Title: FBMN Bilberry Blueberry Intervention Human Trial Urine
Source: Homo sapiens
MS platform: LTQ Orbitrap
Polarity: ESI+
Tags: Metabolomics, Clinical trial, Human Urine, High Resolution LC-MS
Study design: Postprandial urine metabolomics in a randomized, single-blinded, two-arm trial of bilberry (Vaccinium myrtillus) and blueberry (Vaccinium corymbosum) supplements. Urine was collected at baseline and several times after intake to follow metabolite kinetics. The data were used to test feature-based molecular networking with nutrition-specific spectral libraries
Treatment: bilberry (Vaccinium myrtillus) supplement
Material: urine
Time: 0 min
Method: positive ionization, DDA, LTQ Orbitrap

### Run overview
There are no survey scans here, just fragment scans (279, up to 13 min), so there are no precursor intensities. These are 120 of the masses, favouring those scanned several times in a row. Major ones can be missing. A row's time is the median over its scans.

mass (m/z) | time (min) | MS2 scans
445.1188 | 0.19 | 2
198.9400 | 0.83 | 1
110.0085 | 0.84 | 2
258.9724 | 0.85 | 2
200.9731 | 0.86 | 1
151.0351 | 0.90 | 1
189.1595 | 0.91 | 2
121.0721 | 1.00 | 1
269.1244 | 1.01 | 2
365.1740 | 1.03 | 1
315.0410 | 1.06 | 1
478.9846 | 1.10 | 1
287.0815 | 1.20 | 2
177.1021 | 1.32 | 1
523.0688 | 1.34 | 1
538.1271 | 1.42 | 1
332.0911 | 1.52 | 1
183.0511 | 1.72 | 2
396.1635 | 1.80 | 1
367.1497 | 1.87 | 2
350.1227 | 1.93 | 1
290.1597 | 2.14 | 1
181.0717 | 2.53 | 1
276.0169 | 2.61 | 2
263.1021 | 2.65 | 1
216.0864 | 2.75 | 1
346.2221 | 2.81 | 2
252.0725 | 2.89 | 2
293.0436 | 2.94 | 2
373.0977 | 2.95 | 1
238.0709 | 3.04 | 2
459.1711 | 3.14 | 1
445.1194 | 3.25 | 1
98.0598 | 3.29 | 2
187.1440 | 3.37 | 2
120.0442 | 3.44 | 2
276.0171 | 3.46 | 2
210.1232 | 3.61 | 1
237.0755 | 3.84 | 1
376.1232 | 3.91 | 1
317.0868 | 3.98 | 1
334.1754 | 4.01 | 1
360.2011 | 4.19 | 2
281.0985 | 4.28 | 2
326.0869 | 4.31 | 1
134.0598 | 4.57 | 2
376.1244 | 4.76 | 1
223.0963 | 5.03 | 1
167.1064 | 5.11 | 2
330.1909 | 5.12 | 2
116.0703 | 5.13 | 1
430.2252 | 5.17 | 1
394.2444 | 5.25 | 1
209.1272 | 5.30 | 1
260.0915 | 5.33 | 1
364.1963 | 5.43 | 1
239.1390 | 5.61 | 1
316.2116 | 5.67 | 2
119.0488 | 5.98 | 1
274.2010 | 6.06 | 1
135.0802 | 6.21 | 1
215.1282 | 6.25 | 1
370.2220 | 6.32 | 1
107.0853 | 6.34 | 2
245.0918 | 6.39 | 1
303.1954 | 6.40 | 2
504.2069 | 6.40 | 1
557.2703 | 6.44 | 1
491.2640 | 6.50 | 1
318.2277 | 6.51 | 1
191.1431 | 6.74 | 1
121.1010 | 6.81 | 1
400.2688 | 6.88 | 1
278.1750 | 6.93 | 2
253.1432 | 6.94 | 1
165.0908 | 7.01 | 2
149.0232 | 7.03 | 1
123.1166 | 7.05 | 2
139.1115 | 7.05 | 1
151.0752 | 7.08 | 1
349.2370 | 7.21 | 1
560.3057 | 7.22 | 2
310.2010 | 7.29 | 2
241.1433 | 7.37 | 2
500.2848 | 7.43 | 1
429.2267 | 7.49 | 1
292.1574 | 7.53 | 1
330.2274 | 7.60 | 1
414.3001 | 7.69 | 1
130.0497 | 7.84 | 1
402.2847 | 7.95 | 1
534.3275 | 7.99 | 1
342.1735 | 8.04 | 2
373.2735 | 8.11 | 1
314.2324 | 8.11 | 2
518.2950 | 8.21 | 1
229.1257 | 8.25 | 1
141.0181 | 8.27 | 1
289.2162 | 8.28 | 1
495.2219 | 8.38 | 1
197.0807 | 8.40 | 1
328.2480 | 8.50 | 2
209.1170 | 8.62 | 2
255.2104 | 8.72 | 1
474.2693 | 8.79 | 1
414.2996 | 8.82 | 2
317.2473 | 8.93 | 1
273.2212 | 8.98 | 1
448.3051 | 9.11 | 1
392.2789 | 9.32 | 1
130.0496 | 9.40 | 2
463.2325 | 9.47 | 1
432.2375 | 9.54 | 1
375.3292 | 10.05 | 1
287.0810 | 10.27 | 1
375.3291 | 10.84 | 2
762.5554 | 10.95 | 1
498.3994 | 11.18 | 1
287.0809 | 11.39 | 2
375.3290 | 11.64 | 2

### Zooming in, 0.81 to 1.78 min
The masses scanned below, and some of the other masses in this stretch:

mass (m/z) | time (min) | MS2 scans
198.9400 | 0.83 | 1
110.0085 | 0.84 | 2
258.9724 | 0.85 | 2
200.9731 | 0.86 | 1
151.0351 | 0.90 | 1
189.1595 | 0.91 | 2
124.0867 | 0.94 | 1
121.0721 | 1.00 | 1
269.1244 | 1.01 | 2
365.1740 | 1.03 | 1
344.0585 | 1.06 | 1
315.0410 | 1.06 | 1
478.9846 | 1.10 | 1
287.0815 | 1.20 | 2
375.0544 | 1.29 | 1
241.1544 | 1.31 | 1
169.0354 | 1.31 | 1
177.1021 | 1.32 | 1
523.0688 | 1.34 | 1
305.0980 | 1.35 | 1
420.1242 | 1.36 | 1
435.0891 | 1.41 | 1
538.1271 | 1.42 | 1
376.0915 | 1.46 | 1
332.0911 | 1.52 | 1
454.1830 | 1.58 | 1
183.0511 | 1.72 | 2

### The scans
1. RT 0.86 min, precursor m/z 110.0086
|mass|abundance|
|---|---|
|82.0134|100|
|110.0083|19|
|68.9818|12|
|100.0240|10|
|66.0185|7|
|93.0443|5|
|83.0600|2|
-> Likely magnesium adduct ion: MgC3H4NO2+. Estimated probability 0.71.

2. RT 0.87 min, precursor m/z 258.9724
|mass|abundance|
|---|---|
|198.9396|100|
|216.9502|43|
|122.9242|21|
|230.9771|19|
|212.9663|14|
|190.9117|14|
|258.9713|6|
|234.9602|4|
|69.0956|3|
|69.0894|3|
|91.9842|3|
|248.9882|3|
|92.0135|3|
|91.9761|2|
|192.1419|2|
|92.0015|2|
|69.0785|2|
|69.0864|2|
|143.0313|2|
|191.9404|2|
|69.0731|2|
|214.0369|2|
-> Reads as inorganic or metal-containing ion. Estimated probability 0.80.

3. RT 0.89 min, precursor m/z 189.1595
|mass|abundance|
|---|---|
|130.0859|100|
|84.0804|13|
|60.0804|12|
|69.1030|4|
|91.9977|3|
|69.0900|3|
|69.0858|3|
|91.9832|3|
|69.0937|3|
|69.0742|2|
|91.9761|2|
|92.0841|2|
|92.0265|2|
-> Precursor loses C3H9N to 130.0859. Composition C9H21N2O2+; not identified further. Estimated probability 0.98. Likely class: Carboxylic acids and derivatives. This scan alone may not settle the call.
Structure candidates for C9H20N2O2 [M]+, most likely first: 0.39 Nepsilon,nepsilon,nepsilon-trimethyllysine, C[N+](C)(C)CCCCC(N)C(=O)[O-] | 0.61 none of these

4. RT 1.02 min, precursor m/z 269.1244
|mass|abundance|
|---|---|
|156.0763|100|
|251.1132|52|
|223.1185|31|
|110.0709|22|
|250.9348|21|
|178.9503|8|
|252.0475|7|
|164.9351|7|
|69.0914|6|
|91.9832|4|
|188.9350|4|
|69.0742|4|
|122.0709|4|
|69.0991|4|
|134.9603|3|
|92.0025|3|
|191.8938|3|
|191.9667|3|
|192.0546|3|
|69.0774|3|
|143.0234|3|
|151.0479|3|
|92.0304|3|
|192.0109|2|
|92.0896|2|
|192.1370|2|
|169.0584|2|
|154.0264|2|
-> Fragment formulas: 251.1132 C11H15N4O3+, 223.1185 C10H15N4O2+, 156.0763 C6H10N3O2+, 110.0709 C5H8N3+. Likely formula C11H16N4O4 ([M+H]+, ion C11H17N4O4+). Estimated probability 0.96. Likely class: Carboxylic acids and derivatives.
Structure candidates for C11H16N4O4 [M+H]+, most likely first: 0.06 Hydroxyprolyl-Histidine, O=C(O)C(Cc1cnc[nH]1)NC(=O)C1CC(O)CN1 | 0.04 N-Acetyl-L-carnosine, CC(=O)NCCC(=O)NC(Cc1cnc[nH]1)C(=O)O | 0.90 none of these

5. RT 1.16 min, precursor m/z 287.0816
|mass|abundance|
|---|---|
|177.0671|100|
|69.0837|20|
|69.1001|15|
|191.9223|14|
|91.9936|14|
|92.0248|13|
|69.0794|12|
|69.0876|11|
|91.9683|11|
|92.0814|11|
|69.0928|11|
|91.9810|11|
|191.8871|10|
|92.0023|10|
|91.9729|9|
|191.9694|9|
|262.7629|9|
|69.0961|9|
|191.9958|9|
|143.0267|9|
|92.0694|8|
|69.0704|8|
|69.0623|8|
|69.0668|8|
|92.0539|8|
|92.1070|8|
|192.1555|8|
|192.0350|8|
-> Tentative composition C9H21O6P2+. This scan alone may not settle the call. Estimated probability 0.71.
Structure candidates for C9H20O6P2 [M+H]+, most likely first: 0.29 CCC1(COP(C)(=O)OC)COP(C)(=O)OC1 | 0.71 none of these

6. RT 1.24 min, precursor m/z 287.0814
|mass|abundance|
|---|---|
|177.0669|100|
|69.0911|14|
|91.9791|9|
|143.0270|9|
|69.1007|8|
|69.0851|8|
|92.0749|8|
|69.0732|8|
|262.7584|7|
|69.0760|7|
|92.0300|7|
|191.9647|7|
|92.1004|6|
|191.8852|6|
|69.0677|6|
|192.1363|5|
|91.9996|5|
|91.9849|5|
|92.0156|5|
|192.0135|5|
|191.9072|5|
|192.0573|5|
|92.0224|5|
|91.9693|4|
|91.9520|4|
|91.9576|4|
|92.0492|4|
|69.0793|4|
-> Tentative composition C9H21O6P2+. This scan alone may not settle the call. Estimated probability 0.67.
Structure candidates for C9H20O6P2 [M+H]+, most likely first: 0.29 CCC1(COP(C)(=O)OC)COP(C)(=O)OC1 | 0.71 none of these

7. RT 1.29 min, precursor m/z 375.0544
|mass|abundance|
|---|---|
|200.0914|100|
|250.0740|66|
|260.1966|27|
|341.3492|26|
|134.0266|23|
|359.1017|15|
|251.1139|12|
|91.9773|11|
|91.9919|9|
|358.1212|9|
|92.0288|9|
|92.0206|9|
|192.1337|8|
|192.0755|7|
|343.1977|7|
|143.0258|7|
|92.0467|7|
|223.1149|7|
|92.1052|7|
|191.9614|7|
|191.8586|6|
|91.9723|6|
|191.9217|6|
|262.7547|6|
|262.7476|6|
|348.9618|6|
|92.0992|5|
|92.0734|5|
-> Tentative composition C12H16NaO12+. This scan alone may not settle the call. Much of the strong signal is not assigned to this ion.

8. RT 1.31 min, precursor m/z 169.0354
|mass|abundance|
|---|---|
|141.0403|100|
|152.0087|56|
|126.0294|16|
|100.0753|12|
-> Precursor loses NH3 to 152.0087, CO to 141.0403, HNCO to 126.0294. Fragments: 141.0403 C4H5N4O2+, 126.0294 C4H4N3O2+. [M+H]+ of C5H4N4O3, probably Uric acid, O=c1[nH]c(=O)c2[nH]c(O)nc2[nH]1. Estimated probability 0.86. Likely class: Imidazopyrimidines.
Structure candidates for C5H4N4O3 [M+H]+, most likely first: 0.86 Uric acid, O=c1[nH]c(=O)c2[nH]c(O)nc2[nH]1 | 0.04 2,4-dihydro-1H-pyrazolo[4,3-d]pyrimidine-3,5,7-trione, O=c1[nH]c(=O)c2[nH][nH]c(=O)c2[nH]1 | 0.10 none of these

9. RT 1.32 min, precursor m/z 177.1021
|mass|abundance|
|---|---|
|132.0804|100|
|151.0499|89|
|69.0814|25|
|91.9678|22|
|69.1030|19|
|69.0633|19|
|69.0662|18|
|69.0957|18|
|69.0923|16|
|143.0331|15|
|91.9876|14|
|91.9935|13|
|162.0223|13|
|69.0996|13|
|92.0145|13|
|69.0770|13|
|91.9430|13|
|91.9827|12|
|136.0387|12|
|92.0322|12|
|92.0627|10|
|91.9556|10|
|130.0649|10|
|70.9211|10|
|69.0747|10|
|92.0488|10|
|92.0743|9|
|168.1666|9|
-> Precursor loses CH3NO to 132.0804. Assigned product ions: 132.0804 C9H10N+, 130.0649 C9H8N+, 92.0488 C6H6N+. Likely formula C10H12N2O ([M+H]+, ion C10H13N2O+). Much of the strong signal is not assigned to this ion.

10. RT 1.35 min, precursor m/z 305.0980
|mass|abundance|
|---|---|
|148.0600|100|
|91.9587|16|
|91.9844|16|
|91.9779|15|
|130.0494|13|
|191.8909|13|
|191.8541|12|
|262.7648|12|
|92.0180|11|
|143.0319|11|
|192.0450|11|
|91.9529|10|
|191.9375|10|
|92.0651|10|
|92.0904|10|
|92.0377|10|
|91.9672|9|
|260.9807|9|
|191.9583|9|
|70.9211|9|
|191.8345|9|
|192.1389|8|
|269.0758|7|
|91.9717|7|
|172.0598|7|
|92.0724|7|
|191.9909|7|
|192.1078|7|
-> Assigned ions: 269.0758 C11H13N2O6+, 148.0600 C5H10NO4+, 130.0494 C5H8NO3+. Tentative composition C11H17N2O8+. Much of the strong signal is not assigned to this ion.

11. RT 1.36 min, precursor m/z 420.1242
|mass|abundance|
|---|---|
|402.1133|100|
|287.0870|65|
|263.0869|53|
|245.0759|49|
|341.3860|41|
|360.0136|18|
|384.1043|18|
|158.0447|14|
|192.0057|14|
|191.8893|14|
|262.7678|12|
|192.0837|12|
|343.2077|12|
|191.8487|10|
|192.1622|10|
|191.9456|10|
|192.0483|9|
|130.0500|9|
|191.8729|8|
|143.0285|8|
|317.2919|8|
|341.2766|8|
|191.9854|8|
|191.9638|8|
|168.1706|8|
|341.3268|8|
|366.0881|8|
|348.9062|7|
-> Precursor loses H2O to 402.1133.

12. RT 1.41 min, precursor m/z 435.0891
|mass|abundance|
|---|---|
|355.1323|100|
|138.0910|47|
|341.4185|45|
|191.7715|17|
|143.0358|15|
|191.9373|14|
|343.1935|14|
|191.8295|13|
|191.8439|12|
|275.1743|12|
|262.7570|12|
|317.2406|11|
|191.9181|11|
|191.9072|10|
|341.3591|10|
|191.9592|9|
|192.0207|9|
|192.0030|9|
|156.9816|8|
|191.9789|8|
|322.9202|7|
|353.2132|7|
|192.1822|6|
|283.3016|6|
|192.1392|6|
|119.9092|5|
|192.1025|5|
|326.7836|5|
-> Precursor loses SO3 to 355.1323.

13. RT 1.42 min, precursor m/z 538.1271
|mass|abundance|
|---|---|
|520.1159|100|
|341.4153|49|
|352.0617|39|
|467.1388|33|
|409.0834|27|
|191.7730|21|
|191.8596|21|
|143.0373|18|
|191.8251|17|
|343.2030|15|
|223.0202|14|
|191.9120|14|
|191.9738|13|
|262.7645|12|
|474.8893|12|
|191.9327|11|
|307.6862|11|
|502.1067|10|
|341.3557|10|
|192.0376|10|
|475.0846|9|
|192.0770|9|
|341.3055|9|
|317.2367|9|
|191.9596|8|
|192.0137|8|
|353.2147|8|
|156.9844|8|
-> Precursor loses H2O to 520.1159, 2 H2O to 502.1067, C5H7NO3 to 409.0834.

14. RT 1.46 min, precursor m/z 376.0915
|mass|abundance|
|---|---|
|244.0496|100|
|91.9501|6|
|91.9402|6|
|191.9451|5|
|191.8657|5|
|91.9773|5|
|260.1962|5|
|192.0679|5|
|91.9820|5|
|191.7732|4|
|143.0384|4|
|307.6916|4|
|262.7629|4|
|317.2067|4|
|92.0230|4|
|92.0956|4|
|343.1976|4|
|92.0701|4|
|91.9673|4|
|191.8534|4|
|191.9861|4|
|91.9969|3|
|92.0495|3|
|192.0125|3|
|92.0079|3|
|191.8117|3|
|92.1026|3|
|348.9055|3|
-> Precursor loses C5H8O4 to 244.0496. Assigned product ions: 244.0496 C7H10N5O3S+, 192.0679 C7H14NO3S+. Tentative composition C12H18N5O7S+. Estimated probability 0.58.
Structure candidates for C12H17N5O7S [M+H]+, most likely first: 0.20 O=S(=O)(O)CCNc1ncnc2c1ncn2C1OC(CO)C(O)C1O | 0.80 none of these

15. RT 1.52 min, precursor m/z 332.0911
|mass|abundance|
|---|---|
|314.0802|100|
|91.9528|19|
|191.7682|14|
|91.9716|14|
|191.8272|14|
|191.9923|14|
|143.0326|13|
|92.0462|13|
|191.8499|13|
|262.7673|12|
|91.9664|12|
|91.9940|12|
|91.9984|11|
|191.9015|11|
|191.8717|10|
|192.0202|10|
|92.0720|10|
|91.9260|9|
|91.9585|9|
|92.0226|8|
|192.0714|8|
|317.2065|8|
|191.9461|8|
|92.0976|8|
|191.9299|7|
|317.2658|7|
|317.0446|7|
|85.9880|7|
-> Precursor loses H2O to 314.0802. Assigned ions: 314.0802 C20H12NO3+, 91.9984 CH2NO4+, 85.9880 C2NO3+. Tentative composition C20H14NO4+. Much of the strong signal is not assigned to this ion.

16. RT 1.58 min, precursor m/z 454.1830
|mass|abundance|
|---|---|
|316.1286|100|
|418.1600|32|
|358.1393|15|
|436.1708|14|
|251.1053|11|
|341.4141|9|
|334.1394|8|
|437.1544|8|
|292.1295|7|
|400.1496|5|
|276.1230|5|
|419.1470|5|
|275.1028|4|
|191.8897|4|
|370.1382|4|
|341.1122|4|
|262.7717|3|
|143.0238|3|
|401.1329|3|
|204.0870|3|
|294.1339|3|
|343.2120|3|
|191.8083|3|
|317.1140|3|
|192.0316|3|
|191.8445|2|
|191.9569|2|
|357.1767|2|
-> Precursor loses H2O to 436.1708. Fragments: 418.1600 C20H24N3O7+, 316.1286 C16H18N3O4+. Likely formula C20H27N3O9 ([M+H]+, ion C20H28N3O9+). Estimated probability 0.72.

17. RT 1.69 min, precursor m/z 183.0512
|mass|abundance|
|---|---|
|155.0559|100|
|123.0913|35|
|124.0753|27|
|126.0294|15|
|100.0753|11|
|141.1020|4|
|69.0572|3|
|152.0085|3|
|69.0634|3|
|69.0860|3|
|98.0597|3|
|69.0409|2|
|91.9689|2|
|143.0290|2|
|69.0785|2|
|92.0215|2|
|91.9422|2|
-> Precursor loses CO to 155.0559. Fragment formulas: 155.0559 C5H7N4O2+, 126.0294 C4H4N3O2+. [M+H]+ of C6H6N4O3, probably 1-methyluric acid, Cn1c(=O)[nH]c2[nH]c(=O)[nH]c2c1=O. Estimated probability 0.75.
Structure candidates for C6H6N4O3 [M+H]+, most likely first: 0.75 1-methyluric acid, Cn1c(=O)[nH]c2[nH]c(=O)[nH]c2c1=O | 0.05 3-methyl-4,9-dihydropurine-2,6,8-trione, CN1C(=O)NC(=O)C2=NC(=O)NC21 | 0.03 CN1C(=O)NC(=N)C(=NC=O)C1=O | 0.17 none of these

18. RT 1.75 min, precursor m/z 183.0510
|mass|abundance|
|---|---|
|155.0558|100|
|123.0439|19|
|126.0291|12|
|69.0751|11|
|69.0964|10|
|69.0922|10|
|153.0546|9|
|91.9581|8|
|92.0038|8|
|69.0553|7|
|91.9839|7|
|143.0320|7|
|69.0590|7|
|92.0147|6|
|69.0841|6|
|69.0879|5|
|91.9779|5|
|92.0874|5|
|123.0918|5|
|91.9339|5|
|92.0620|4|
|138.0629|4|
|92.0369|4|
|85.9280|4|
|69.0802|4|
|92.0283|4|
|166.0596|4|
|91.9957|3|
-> Precursor loses CO to 155.0558. Assigned ions: 155.0558 C5H7N4O2+, 126.0291 C4H4N3O2+. [M+H]+ of C6H6N4O3; best candidate, uncertain: 1-methyluric acid, Cn1c(=O)[nH]c2[nH]c(=O)[nH]c2c1=O. Estimated probability 0.57.
Structure candidates for C6H6N4O3 [M+H]+, most likely first: 0.57 1-methyluric acid, Cn1c(=O)[nH]c2[nH]c(=O)[nH]c2c1=O | 0.10 9-Methyluric acid, Cn1c(=O)[nH]c2c(=O)[nH]c(=O)[nH]c21 | 0.06 3-methyluric acid, Cn1c(=O)[nH]c(=O)c2[nH]c(=O)[nH]c21 | 0.27 none of these

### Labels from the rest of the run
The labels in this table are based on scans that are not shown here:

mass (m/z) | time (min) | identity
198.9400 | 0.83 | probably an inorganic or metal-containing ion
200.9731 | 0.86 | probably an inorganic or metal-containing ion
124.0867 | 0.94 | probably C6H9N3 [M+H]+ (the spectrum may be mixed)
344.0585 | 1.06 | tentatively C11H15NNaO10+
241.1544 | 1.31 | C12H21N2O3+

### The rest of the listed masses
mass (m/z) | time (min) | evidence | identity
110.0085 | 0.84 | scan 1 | probably a magnesium adduct ion
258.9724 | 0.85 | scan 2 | probably an inorganic or metal-containing ion
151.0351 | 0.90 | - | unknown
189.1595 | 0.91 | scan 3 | probably C9H21N2O2+
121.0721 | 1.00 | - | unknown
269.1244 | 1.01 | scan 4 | probably C11H16N4O4 [M+H]+
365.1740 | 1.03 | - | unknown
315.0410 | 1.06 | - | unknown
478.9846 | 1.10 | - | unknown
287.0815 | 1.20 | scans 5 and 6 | tentatively C9H21O6P2+
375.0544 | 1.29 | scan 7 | tentatively C12H16NaO12+ (the spectrum may be mixed)
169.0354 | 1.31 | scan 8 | likely Uric acid, C5H4N4O3 [M+H]+
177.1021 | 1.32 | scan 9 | probably C10H12N2O [M+H]+ (the spectrum may be mixed)
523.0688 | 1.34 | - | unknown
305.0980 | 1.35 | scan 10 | tentatively C11H17N2O8+ (the spectrum may be mixed)
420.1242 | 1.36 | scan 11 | unknown
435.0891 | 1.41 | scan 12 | unknown
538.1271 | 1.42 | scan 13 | unknown
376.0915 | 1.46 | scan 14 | tentatively C12H18N5O7S+
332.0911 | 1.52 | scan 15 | tentatively C20H14NO4+ (the spectrum may be mixed)
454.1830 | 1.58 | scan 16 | probably C20H27N3O9 [M+H]+
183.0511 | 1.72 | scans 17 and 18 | likely 1-methyluric acid, C6H6N4O3 [M+H]+